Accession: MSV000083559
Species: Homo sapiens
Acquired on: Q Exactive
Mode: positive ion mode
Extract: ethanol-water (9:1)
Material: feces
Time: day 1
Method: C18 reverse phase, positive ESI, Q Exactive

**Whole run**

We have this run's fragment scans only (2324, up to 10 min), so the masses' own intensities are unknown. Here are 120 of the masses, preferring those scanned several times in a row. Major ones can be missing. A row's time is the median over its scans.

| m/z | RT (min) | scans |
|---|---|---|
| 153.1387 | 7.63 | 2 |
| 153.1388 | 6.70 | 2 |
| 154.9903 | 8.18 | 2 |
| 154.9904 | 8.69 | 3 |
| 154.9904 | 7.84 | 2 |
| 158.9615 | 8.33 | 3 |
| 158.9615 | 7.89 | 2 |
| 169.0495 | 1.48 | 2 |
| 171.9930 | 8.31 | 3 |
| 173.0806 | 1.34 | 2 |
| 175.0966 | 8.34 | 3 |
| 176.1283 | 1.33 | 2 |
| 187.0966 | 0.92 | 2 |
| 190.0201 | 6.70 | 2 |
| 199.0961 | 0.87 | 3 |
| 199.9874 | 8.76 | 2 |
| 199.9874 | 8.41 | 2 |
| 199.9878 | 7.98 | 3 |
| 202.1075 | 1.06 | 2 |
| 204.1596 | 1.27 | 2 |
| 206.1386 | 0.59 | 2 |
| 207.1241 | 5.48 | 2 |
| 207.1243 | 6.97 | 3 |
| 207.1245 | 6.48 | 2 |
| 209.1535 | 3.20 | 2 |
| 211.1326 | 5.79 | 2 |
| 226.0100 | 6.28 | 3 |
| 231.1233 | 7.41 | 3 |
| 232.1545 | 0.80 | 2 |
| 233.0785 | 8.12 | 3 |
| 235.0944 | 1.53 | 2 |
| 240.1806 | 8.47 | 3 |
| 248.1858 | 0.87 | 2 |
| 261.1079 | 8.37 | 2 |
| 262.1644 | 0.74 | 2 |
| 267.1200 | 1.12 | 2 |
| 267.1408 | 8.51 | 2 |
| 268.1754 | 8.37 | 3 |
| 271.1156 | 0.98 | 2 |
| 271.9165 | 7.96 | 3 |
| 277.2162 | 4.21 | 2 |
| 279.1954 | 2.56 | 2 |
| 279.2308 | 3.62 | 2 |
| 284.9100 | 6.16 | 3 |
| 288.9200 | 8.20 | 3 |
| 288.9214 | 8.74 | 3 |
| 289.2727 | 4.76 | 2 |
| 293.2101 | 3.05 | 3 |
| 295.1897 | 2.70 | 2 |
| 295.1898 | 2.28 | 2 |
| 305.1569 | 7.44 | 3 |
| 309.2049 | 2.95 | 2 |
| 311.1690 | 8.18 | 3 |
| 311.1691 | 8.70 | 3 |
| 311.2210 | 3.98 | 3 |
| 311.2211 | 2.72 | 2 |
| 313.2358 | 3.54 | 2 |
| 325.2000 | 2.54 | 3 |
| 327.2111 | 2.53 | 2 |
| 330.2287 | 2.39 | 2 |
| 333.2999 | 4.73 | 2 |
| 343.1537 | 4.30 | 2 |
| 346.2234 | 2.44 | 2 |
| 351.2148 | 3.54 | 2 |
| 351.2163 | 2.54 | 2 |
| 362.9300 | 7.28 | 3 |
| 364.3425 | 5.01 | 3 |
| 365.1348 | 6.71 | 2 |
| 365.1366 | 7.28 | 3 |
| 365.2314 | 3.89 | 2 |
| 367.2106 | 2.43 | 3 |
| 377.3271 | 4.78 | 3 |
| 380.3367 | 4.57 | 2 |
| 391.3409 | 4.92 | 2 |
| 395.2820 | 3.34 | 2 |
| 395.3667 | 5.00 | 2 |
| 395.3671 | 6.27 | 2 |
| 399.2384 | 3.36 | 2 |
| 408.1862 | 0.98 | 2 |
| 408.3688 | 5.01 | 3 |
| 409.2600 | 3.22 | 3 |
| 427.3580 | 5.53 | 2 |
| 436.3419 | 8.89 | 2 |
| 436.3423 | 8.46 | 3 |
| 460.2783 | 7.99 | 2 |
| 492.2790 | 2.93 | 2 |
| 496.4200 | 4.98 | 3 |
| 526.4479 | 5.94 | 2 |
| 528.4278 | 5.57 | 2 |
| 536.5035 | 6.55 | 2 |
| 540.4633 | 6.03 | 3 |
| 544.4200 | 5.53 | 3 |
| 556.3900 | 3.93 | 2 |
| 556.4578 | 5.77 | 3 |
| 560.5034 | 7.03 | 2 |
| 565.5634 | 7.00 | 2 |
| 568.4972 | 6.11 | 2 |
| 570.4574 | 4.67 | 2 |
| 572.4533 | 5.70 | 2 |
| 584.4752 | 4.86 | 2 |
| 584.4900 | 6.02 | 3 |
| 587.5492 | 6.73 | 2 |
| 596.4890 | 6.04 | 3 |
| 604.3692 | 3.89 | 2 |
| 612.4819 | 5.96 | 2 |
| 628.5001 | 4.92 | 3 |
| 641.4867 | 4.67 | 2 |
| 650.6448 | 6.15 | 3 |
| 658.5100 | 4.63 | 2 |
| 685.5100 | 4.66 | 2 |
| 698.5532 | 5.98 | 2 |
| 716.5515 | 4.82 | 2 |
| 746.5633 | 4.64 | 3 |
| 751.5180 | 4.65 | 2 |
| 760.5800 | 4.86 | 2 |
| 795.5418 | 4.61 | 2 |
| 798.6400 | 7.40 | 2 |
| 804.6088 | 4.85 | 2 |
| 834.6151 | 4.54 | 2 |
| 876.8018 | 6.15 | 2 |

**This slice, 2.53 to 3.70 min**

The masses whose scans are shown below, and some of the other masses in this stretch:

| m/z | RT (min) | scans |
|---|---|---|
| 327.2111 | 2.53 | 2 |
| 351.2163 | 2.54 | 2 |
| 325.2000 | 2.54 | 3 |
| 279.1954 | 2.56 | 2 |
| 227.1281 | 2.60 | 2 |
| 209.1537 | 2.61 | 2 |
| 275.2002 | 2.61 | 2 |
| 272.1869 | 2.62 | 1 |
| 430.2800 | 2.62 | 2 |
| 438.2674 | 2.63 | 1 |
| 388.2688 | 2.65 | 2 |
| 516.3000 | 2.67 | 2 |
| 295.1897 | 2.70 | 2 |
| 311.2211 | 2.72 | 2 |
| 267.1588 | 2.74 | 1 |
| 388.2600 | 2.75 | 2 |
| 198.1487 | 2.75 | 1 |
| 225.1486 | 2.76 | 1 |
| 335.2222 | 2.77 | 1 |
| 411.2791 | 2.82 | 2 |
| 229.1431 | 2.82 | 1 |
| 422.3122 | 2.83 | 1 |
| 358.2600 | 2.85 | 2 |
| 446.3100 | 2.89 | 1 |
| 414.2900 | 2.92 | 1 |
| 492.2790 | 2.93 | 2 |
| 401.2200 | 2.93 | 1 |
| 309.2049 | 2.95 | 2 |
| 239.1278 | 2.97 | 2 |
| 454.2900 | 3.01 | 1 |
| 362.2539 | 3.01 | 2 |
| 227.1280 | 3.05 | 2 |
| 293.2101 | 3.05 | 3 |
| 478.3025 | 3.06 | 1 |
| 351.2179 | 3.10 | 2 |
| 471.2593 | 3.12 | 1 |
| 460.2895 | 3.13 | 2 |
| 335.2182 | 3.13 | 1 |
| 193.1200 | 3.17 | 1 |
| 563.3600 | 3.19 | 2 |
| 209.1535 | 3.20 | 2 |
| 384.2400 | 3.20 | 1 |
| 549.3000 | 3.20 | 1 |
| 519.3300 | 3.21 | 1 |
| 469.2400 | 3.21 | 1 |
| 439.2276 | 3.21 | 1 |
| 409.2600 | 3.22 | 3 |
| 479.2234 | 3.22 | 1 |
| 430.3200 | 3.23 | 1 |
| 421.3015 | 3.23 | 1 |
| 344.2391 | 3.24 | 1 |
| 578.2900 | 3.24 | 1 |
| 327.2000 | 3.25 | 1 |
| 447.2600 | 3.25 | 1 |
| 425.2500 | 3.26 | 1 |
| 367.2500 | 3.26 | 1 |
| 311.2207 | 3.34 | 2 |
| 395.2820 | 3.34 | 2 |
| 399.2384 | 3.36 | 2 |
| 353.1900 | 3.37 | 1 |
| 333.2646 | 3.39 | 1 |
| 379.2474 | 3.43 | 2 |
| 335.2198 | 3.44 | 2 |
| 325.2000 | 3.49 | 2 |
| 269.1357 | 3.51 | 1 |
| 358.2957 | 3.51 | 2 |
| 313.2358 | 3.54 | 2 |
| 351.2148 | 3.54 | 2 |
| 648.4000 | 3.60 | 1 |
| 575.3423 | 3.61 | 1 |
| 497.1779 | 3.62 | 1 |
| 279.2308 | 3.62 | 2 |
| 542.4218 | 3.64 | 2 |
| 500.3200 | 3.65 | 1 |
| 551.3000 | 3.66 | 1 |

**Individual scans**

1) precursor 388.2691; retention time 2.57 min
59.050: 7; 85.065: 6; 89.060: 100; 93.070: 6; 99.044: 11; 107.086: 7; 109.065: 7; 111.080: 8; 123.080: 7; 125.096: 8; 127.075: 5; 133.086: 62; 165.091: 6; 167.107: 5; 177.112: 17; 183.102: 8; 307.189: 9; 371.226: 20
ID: C20H38NO6+; most likely C20H34O6 as [M+NH4]+. No structure assigned. Estimated probability 0.85.
Peaks:
- 307.189: C18H27O4+
- 183.102: C10H15O3+
- 177.112: C8H17O4+
- 167.107: C10H15O2+
- 165.091: C10H13O2+
- 133.086: C6H13O3+
- 127.075: C7H11O2+
- 125.096: C8H13O+
- 123.080: C8H11O+
- 111.080: C7H11O+
- 109.065: C7H9O+
- 107.086: C8H11+
- 99.044: C5H7O2+
- 93.070: C7H9+
- 89.060: C4H9O2+
- 85.065: C5H9O+
- 59.050: C3H7O+

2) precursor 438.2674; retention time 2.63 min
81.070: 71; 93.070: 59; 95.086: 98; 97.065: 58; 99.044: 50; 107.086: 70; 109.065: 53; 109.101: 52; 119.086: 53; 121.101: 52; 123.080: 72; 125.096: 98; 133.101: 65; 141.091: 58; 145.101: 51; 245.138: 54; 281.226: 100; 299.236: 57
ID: C24H40NO4S+; most likely C24H39NO4S as [M+H]+. No structure assigned. Estimated probability 0.90. Class: Steroids and steroid derivatives. A better scan would help confirm this.
Peaks:
- 299.236: C21H31O+
- 281.226: C21H29+
- 145.101: C11H13+
- 141.091: C8H13O2+
- 133.101: C10H13+
- 125.096: C8H13O+
- 123.080: C8H11O+
- 119.086: C9H11+
- 109.101: C8H13+
- 109.065: C7H9O+
- 107.086: C8H11+
- 99.044: C5H7O2+
- 97.065: C6H9O+
- 95.086: C7H11+
- 93.070: C7H9+
- 81.070: C6H9+

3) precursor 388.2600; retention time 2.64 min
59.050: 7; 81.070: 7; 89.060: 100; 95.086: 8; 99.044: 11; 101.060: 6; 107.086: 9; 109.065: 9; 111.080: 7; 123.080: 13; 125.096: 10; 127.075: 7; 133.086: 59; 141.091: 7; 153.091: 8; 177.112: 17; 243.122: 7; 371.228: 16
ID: Low-mass fragments fit 107.086 C8H11+, 95.086 C7H11+, 89.060 C4H9O2+, 81.070 C6H9+, 59.050 C3H7O+. Often a marker: 89.060 (polyethylene glycol unit); isomers are possible. Formula candidates: C20H39NO4P+, score 0.09.

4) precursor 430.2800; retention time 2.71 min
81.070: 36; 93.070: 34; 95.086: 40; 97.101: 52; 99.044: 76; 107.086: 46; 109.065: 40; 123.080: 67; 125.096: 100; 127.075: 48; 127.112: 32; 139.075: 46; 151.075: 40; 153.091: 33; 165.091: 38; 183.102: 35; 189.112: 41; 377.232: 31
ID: C22H40NO7+; most likely C22H36O7 as [M+NH4]+. No structure assigned. Estimated probability 0.89.
Peaks:
- 377.232: C22H33O5+ (loss of 2 H2O + NH3)
- 189.112: C9H17O4+
- 183.102: C10H15O3+
- 165.091: C10H13O2+
- 153.091: C9H13O2+
- 151.075: C9H11O2+
- 139.075: C8H11O2+
- 127.112: C8H15O+
- 127.075: C7H11O2+
- 125.096: C8H13O+
- 123.080: C8H11O+
- 109.065: C7H9O+
- 107.086: C8H11+
- 99.044: C5H7O2+
- 97.101: C7H13+
- 95.086: C7H11+
- 93.070: C7H9+
- 81.070: C6H9+

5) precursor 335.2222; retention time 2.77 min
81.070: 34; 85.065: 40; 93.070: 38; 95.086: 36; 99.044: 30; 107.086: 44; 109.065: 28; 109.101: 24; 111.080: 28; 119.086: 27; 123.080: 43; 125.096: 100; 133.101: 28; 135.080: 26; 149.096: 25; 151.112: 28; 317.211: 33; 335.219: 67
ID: Ion formula C20H31O4+; adduct and structure open. Estimated probability 1.00.
Peaks:
- 335.219: precursor
- 317.211: C20H29O3+ (loss of H2O)
- 151.112: C10H15O+
- 149.096: C10H13O+
- 135.080: C9H11O+
- 133.101: C10H13+
- 125.096: C8H13O+
- 123.080: C8H11O+
- 119.086: C9H11+
- 111.080: C7H11O+
- 109.101: C8H13+
- 109.065: C7H9O+
- 107.086: C8H11+
- 99.044: C5H7O2+
- 95.086: C7H11+
- 93.070: C7H9+
- 85.065: C5H9O+
- 81.070: C6H9+

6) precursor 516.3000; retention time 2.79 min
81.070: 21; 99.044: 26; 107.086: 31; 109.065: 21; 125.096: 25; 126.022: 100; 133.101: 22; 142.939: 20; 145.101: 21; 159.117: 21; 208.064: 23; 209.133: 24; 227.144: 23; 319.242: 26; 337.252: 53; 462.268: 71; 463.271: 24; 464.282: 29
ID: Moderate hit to Taurocholic acid, CC(CCC(=O)NCCS(=O)(=O)O)C1CCC2C3C(O)CC4CC(O)CCC4(C)C3CC(O)C12C; C26H45NO7S as [M+H]+. The formula is firmer than the structure. Compound class: Steroids and steroid derivatives.
Peaks:
- 462.268: C26H40NO4S+ (loss of 3 H2O)
- 337.252: C24H33O+
- 319.242: C24H31+
- 227.144: C16H19O+
- 209.133: C16H17+
- 208.064: C7H14NO4S+
- 159.117: C12H15+
- 145.101: C11H13+
- 133.101: C10H13+
- 126.022: C2H8NO3S+
- 107.086: C8H11+
- 81.070: C6H9+

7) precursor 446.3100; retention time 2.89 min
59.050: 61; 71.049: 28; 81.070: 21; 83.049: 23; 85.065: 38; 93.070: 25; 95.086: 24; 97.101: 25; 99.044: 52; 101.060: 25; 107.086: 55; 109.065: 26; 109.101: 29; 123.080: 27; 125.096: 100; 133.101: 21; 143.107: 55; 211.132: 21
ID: C23H44NO7+; most likely C23H40O7 as [M+NH4]+. No structure assigned. Estimated probability 0.92.
Peaks:
- 211.132: C12H19O3+
- 143.107: C8H15O2+
- 133.101: C10H13+
- 125.096: C8H13O+
- 123.080: C8H11O+
- 109.101: C8H13+
- 109.065: C7H9O+
- 107.086: C8H11+
- 101.060: C5H9O2+
- 99.044: C5H7O2+
- 97.101: C7H13+
- 95.086: C7H11+
- 93.070: C7H9+
- 85.065: C5H9O+
- 83.049: C5H7O+
- 81.070: C6H9+
- 71.049: C4H7O+
- 59.050: C3H7O+

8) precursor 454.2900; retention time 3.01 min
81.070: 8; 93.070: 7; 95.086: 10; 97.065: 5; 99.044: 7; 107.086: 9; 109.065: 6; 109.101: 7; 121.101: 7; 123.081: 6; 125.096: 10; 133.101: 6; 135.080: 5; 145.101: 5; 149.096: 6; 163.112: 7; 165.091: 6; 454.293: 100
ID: Tentative composition C26H41NNaO4+. Another ion of the same compound would help confirm this. Estimated probability 0.73.
Peaks:
- 454.293: precursor
- 165.091: C10H13O2+
- 163.112: C11H15O+
- 149.096: C10H13O+
- 145.101: C11H13+
- 135.080: C9H11O+
- 133.101: C10H13+
- 125.096: C8H13O+
- 123.081: C8H11O+
- 109.101: C8H13+
- 109.065: C7H9O+
- 107.086: C8H11+
- 99.044: C5H7O2+
- 97.065: C6H9O+
- 95.086: C7H11+
- 93.070: C7H9+
- 81.070: C6H9+

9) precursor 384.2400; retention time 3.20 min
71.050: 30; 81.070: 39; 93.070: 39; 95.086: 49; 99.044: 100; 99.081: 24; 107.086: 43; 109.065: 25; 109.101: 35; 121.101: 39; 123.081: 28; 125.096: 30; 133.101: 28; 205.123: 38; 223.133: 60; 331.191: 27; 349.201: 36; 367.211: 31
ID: C20H34NO6+; most likely C20H30O6 as [M+NH4]+. No structure assigned. A better scan would help confirm this. Estimated probability 0.82.
Peaks:
- 367.211: C20H31O6+ (loss of NH3)
- 349.201: C20H29O5+ (loss of H2O + NH3)
- 331.191: C20H27O4+ (loss of 2 H2O + NH3)
- 223.133: C13H19O3+
- 205.123: C13H17O2+
- 133.101: C10H13+
- 125.096: C8H13O+
- 123.081: C8H11O+
- 109.101: C8H13+
- 109.065: C7H9O+
- 107.086: C8H11+
- 99.081: C6H11O+
- 99.044: C5H7O2+
- 95.086: C7H11+
- 93.070: C7H9+
- 81.070: C6H9+
- 71.050: C4H7O+

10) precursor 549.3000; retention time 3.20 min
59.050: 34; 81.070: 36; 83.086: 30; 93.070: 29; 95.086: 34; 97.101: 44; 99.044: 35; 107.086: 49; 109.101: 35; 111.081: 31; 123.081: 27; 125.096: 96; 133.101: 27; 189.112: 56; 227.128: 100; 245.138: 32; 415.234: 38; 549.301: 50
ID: Low-mass fragments fit 133.101 C10H13+, 109.101 C8H13+, 107.086 C8H11+, 97.101 C7H13+, 95.086 C7H11+, 93.070 C7H9+, 83.086 C6H11+, 81.070 C6H9+, 59.050 C3H7O+. Formula candidates: C29H45N2O6S+, score 0.10.

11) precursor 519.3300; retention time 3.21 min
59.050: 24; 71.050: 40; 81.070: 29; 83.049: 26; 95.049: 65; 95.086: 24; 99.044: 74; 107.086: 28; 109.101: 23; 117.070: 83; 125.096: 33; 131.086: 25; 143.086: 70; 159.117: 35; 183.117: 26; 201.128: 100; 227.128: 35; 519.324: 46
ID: Low-mass fragments fit 159.117 C12H15+, 143.086 C11H11+, 131.086 C10H11+, 117.070 C9H9+, 109.101 C8H13+, 107.086 C8H11+, 95.086 C7H11+, 83.049 C5H7O+, 81.070 C6H9+, 71.050 C4H7O+, 59.050 C3H7O+. Formula candidates: C30H47O7+, score 0.49.

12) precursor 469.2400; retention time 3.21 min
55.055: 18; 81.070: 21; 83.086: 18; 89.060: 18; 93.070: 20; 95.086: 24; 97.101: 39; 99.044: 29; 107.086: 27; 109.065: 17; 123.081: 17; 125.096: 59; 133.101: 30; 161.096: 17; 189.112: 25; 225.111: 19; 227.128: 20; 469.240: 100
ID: C22H38NaO9+; most likely C22H38O9 as [M+Na]+. No structure assigned. A better scan would help confirm this. Estimated probability 0.85.
Peaks:
- 469.240: precursor
- 227.128: C12H19O4+
- 189.112: C9H17O4+
- 161.096: C11H13O+
- 133.101: C10H13+
- 125.096: C8H13O+
- 123.081: C8H11O+
- 109.065: C7H9O+
- 107.086: C8H11+
- 99.044: C5H7O2+
- 97.101: C7H13+
- 95.086: C7H11+
- 93.070: C7H9+
- 89.060: C4H9O2+
- 83.086: C6H11+
- 81.070: C6H9+
- 55.055: C4H7+

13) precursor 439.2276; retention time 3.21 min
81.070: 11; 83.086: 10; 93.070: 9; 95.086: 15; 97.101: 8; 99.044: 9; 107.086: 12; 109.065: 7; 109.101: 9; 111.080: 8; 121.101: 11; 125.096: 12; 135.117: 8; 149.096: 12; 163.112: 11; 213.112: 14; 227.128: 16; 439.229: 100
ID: C21H36NaO8+; most likely C21H36O8 as [M+Na]+. No structure assigned. A better scan would help confirm this. Estimated probability 0.84.
Peaks:
- 439.229: precursor
- 227.128: C12H19O4+
- 213.112: C11H17O4+
- 163.112: C11H15O+
- 149.096: C10H13O+
- 135.117: C10H15+
- 125.096: C8H13O+
- 111.080: C7H11O+
- 109.101: C8H13+
- 109.065: C7H9O+
- 107.086: C8H11+
- 99.044: C5H7O2+
- 97.101: C7H13+
- 95.086: C7H11+
- 93.070: C7H9+
- 83.086: C6H11+
- 81.070: C6H9+

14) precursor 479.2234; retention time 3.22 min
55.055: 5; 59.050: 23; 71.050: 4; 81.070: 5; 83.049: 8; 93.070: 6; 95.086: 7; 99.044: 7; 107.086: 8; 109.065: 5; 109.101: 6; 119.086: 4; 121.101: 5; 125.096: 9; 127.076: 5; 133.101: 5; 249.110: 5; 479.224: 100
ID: Tentative composition C23H36NaO9+. Another ion of the same compound would help confirm this. Estimated probability 0.66.
Peaks:
- 479.224: precursor
- 249.110: C12H18NaO4+
- 133.101: C10H13+
- 127.076: C7H11O2+
- 125.096: C8H13O+
- 119.086: C9H11+
- 109.101: C8H13+
- 109.065: C7H9O+
- 107.086: C8H11+
- 99.044: C5H7O2+
- 95.086: C7H11+
- 93.070: C7H9+
- 83.049: C5H7O+
- 81.070: C6H9+
- 71.050: C4H7O+
- 59.050: C3H7O+
- 55.055: C4H7+

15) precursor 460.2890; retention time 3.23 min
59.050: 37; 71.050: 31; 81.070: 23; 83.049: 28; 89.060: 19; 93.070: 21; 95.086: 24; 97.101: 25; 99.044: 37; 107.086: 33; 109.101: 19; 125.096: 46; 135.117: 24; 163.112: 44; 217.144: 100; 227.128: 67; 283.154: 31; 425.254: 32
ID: C23H42NO8+; most likely C23H38O8 as [M+NH4]+. No structure assigned. A better scan would help confirm this. Estimated probability 0.91.
Peaks:
- 425.254: C23H37O7+ (loss of H2O + NH3)
- 283.154: C15H23O5+
- 227.128: C12H19O4+
- 217.144: C11H21O4+
- 163.112: C11H15O+
- 135.117: C10H15+
- 125.096: C8H13O+
- 109.101: C8H13+
- 107.086: C8H11+
- 99.044: C5H7O2+
- 97.101: C7H13+
- 95.086: C7H11+
- 93.070: C7H9+
- 89.060: C4H9O2+
- 83.049: C5H7O+
- 81.070: C6H9+
- 71.050: C4H7O+
- 59.050: C3H7O+

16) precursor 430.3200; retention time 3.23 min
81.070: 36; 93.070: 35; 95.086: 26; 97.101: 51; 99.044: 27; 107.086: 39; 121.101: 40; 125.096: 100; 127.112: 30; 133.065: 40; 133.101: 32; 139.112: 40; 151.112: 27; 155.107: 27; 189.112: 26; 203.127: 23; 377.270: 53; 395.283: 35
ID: Neutral losses: H2O + NH3 to 395.283. Low-mass fragments fit 133.101 C10H13+, 107.086 C8H11+, 97.101 C7H13+, 95.086 C7H11+, 93.070 C7H9+, 81.070 C6H9+.

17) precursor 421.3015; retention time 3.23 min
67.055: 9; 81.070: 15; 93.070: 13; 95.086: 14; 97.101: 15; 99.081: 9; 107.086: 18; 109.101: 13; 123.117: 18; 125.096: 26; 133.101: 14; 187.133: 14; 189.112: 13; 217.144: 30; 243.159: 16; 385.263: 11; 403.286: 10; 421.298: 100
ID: Low-mass fragments fit 133.101 C10H13+, 123.117 C9H15+, 109.101 C8H13+, 107.086 C8H11+, 97.101 C7H13+, 95.086 C7H11+, 93.070 C7H9+, 81.070 C6H9+, 67.055 C5H7+.

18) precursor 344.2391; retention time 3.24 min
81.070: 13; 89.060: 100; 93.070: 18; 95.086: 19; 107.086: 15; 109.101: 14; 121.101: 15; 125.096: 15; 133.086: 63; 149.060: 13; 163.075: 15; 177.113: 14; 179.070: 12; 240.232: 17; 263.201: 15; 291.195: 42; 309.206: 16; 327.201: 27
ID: Low-mass fragments fit 109.101 C8H13+, 107.086 C8H11+, 95.086 C7H11+, 93.070 C7H9+, 89.060 C4H9O2+, 81.070 C6H9+. Often a marker: 89.060 (polyethylene glycol unit); isomers are possible.

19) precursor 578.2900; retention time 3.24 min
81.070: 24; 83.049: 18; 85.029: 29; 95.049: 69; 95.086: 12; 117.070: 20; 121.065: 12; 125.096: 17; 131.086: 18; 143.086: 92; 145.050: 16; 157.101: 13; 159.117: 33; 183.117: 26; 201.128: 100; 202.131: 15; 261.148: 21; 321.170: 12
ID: Low-mass fragments fit 159.117 C12H15+, 157.101 C12H13+, 143.086 C11H11+, 131.086 C10H11+, 117.070 C9H9+, 95.086 C7H11+, 85.029 C4H5O2+, 81.070 C6H9+. Formula candidates: C37H40NO5+, score 0.15.

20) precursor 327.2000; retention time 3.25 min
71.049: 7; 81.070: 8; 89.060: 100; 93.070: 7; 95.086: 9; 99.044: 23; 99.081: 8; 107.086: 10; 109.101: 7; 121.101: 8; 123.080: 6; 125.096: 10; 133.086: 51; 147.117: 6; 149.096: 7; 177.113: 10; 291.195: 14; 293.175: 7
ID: Likely heptaethylene glycol, OCCOCCOCCOCCOCCOCCOCCO or a close isomer (C14H30O8, [M+H]+). Estimated probability 0.71.
Peaks:
- 177.113: C8H17O4+
- 149.096: C10H13O+
- 147.117: C11H15+
- 133.086: C6H13O3+
- 125.096: C8H13O+
- 123.080: C8H11O+
- 109.101: C8H13+
- 107.086: C8H11+
- 99.081: C6H11O+
- 99.044: C5H7O2+
- 95.086: C7H11+
- 93.070: C7H9+
- 89.060: C4H9O2+
- 81.070: C6H9+
- 71.049: C4H7O+
Structure candidates for C14H30O8 [M+H]+, most likely first:
- heptaethylene glycol, OCCOCCOCCOCCOCCOCCOCCO, p=0.36
- other, p=0.64

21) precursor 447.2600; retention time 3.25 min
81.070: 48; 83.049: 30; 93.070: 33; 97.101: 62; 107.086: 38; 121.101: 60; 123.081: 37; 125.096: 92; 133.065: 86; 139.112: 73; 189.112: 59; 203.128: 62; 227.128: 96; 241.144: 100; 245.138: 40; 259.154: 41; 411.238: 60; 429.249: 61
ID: Comes out with scan 12, and the two masses fit one molecule, C22H38O9, as [M+Na]+ there and [M+H]+ here. That would make the ion C22H39O9+.
Peaks:
- 429.249: C22H37O8+ (loss of H2O)
- 411.238: C22H35O7+ (loss of 2 H2O)
- 259.154: C13H23O5+
- 245.138: C12H21O5+
- 241.144: C13H21O4+
- 227.128: C12H19O4+
- 203.128: C10H19O4+
- 189.112: C9H17O4+
- 139.112: C9H15O+
- 133.065: C9H9O+
- 125.096: C8H13O+
- 123.081: C8H11O+
- 107.086: C8H11+
- 97.101: C7H13+
- 93.070: C7H9+
- 83.049: C5H7O+
- 81.070: C6H9+

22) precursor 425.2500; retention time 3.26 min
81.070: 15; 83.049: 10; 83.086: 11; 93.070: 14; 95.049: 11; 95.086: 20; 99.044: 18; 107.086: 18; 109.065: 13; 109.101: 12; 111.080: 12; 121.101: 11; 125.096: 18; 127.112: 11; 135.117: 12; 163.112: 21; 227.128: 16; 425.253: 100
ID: Tentative composition C23H37O7+. A better scan would help confirm this. Estimated probability 0.70.
Peaks:
- 425.253: precursor
- 227.128: C12H19O4+
- 163.112: C11H15O+
- 135.117: C10H15+
- 127.112: C8H15O+
- 125.096: C8H13O+
- 111.080: C7H11O+
- 109.101: C8H13+
- 109.065: C7H9O+
- 107.086: C8H11+
- 99.044: C5H7O2+
- 95.086: C7H11+
- 95.049: C6H7O+
- 93.070: C7H9+
- 83.086: C6H11+
- 83.049: C5H7O+
- 81.070: C6H9+

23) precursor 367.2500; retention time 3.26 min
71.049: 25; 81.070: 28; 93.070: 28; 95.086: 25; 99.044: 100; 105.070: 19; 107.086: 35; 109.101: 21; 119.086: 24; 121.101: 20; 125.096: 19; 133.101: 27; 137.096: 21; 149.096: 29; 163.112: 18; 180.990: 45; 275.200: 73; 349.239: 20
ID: C21H35O5+; most likely C21H34O5 as [M+H]+. No structure assigned. A better scan would help confirm this. Estimated probability 0.71.
Peaks:
- 349.239: C21H33O4+ (loss of H2O)
- 275.200: C18H27O2+ (loss of C3H8O3)
- 163.112: C11H15O+
- 149.096: C10H13O+
- 137.096: C9H13O+
- 133.101: C10H13+
- 125.096: C8H13O+
- 119.086: C9H11+
- 109.101: C8H13+
- 107.086: C8H11+
- 105.070: C8H9+
- 99.044: C5H7O2+
- 95.086: C7H11+
- 93.070: C7H9+
- 81.070: C6H9+
- 71.049: C4H7O+

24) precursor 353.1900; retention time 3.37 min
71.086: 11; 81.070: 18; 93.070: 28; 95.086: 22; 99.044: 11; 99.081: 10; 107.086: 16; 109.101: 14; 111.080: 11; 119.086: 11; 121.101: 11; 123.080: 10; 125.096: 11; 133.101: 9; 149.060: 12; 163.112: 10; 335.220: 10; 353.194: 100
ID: Low-mass fragments fit 133.101 C10H13+, 119.086 C9H11+, 109.101 C8H13+, 107.086 C8H11+, 95.086 C7H11+, 93.070 C7H9+, 81.070 C6H9+, 71.086 C5H11+.

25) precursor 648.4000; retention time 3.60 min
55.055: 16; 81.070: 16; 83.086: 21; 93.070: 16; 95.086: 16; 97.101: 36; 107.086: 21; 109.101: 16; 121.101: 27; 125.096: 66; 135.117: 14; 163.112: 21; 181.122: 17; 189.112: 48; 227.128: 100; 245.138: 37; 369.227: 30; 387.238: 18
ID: C32H58NO12+; most likely C32H54O12 as [M+NH4]+. No structure assigned. Estimated probability 0.94.
Peaks:
- 387.238: C20H35O7+
- 369.227: C20H33O6+
- 245.138: C12H21O5+
- 227.128: C12H19O4+
- 189.112: C9H17O4+
- 181.122: C11H17O2+
- 163.112: C11H15O+
- 135.117: C10H15+
- 125.096: C8H13O+
- 109.101: C8H13+
- 107.086: C8H11+
- 97.101: C7H13+
- 95.086: C7H11+
- 93.070: C7H9+
- 83.086: C6H11+
- 81.070: C6H9+
- 55.055: C4H7+

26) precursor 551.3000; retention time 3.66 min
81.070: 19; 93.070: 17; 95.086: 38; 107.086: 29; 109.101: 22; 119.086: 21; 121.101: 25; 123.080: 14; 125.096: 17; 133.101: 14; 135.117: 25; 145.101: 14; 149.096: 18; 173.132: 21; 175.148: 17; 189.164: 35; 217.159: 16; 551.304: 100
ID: C30H47O7S+; most likely C30H46O7S as [M+H]+. No structure assigned. Estimated probability 0.94. Class: Prenol lipids.
Peaks:
- 551.304: precursor
- 217.159: C15H21O+
- 189.164: C14H21+
- 175.148: C13H19+
- 173.132: C13H17+
- 149.096: C10H13O+
- 145.101: C11H13+
- 135.117: C10H15+
- 133.101: C10H13+
- 125.096: C8H13O+
- 123.080: C8H11O+
- 119.086: C9H11+
- 109.101: C8H13+
- 107.086: C8H11+
- 95.086: C7H11+
- 93.070: C7H9+
- 81.070: C6H9+
Structure candidates for C30H46O7S [M+H]+, most likely first:
- CC1(C(=O)O)CCC2(C)CCC3(C)C(=CC(=O)C4C5(C)CCC(OS(=O)(=O)O)C(C)(C)C5CCC43C)C2C1 (in silico), p=0.19
- other, p=0.81

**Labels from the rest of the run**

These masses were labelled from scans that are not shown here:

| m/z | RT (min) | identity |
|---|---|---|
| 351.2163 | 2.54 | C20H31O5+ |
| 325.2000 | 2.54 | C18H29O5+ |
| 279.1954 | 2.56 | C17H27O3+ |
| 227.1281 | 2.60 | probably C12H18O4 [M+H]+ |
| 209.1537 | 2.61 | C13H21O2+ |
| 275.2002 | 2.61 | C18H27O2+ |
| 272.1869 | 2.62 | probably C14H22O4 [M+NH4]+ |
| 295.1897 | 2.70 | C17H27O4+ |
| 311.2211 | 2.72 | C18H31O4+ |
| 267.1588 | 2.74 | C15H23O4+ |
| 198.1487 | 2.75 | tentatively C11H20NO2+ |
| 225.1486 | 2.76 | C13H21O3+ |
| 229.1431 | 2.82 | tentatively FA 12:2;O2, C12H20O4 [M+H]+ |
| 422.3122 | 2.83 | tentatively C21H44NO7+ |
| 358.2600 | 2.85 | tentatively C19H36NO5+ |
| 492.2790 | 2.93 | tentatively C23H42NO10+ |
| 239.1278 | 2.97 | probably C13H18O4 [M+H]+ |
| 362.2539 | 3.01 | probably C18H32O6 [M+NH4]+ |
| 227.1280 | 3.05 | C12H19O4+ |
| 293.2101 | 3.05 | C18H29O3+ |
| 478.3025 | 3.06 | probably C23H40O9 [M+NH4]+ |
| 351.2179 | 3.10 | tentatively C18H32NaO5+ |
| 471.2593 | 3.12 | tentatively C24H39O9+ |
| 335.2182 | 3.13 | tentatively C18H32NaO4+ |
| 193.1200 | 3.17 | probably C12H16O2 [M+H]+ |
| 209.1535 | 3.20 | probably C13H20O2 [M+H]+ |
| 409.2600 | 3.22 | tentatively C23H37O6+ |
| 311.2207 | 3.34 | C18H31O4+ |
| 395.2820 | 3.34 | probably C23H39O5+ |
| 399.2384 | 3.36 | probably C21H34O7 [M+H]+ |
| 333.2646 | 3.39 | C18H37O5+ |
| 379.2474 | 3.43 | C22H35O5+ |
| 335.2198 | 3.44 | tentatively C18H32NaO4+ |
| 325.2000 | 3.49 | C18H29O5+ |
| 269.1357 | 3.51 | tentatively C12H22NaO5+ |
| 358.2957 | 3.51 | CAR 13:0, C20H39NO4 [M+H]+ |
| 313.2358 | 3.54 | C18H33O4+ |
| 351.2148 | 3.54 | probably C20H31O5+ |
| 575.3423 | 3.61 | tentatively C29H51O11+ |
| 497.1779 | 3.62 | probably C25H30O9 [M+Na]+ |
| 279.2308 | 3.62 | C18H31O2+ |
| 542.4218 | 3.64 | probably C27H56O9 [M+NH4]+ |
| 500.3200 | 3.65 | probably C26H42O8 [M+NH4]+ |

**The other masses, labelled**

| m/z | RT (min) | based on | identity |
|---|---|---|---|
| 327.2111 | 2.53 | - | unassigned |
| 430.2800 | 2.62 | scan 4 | probably C22H36O7 [M+NH4]+ |
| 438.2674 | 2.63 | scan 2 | probably C24H39NO4S [M+H]+ |
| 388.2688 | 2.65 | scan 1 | probably C20H34O6 [M+NH4]+ |
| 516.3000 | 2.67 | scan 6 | tentatively Taurocholic acid or an isomer, C26H45NO7S [M+H]+ |
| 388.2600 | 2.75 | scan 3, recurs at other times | unassigned (perhaps background, or a peak's tail) |
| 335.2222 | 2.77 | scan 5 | C20H31O4+ |
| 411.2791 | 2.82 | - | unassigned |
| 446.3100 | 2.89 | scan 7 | probably C23H40O7 [M+NH4]+ |
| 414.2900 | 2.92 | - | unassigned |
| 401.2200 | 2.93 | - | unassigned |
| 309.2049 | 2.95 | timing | probably [M+H-2H2O]+ of the molecule that gives 362.2539 (C18H32O6) |
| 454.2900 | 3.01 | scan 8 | tentatively C26H41NNaO4+ |
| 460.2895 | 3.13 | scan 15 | probably C23H38O8 [M+NH4]+ |
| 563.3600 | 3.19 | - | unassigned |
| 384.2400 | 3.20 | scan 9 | probably C20H30O6 [M+NH4]+ |
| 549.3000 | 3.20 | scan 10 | unassigned |
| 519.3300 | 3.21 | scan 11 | unassigned |
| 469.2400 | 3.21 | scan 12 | probably C22H38O9 [M+Na]+ |
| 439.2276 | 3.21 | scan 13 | probably C21H36O8 [M+Na]+ |
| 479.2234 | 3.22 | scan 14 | tentatively C23H36NaO9+ |
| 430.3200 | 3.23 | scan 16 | unassigned |
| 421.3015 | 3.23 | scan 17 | unassigned |
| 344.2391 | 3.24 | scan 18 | unassigned |
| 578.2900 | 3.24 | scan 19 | unassigned |
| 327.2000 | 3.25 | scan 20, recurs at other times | likely heptaethylene glycol or an isomer, C14H30O8 [M+H]+, usually a lab contaminant (perhaps background, or a peak's tail) |
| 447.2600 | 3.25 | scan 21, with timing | probably [M+H]+ of the molecule that gives 469.2400 (C22H38O9) |
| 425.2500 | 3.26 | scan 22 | tentatively C23H37O7+ |
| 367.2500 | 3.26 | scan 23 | probably C21H34O5 [M+H]+ |
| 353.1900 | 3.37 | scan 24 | unassigned |
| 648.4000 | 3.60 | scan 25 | probably C32H54O12 [M+NH4]+ |
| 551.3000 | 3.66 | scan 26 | probably C30H46O7S [M+H]+ |

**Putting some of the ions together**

- At 3.01 min, 2 masses probably come from one molecule, C18H32O6: 362.2539 [M+NH4]+ and 309.2049 [M+H-2H2O]+.
- At 3.21 min, 2 masses probably come from one molecule, C22H38O9: 469.2400 [M+Na]+ and 447.2600 [M+H]+.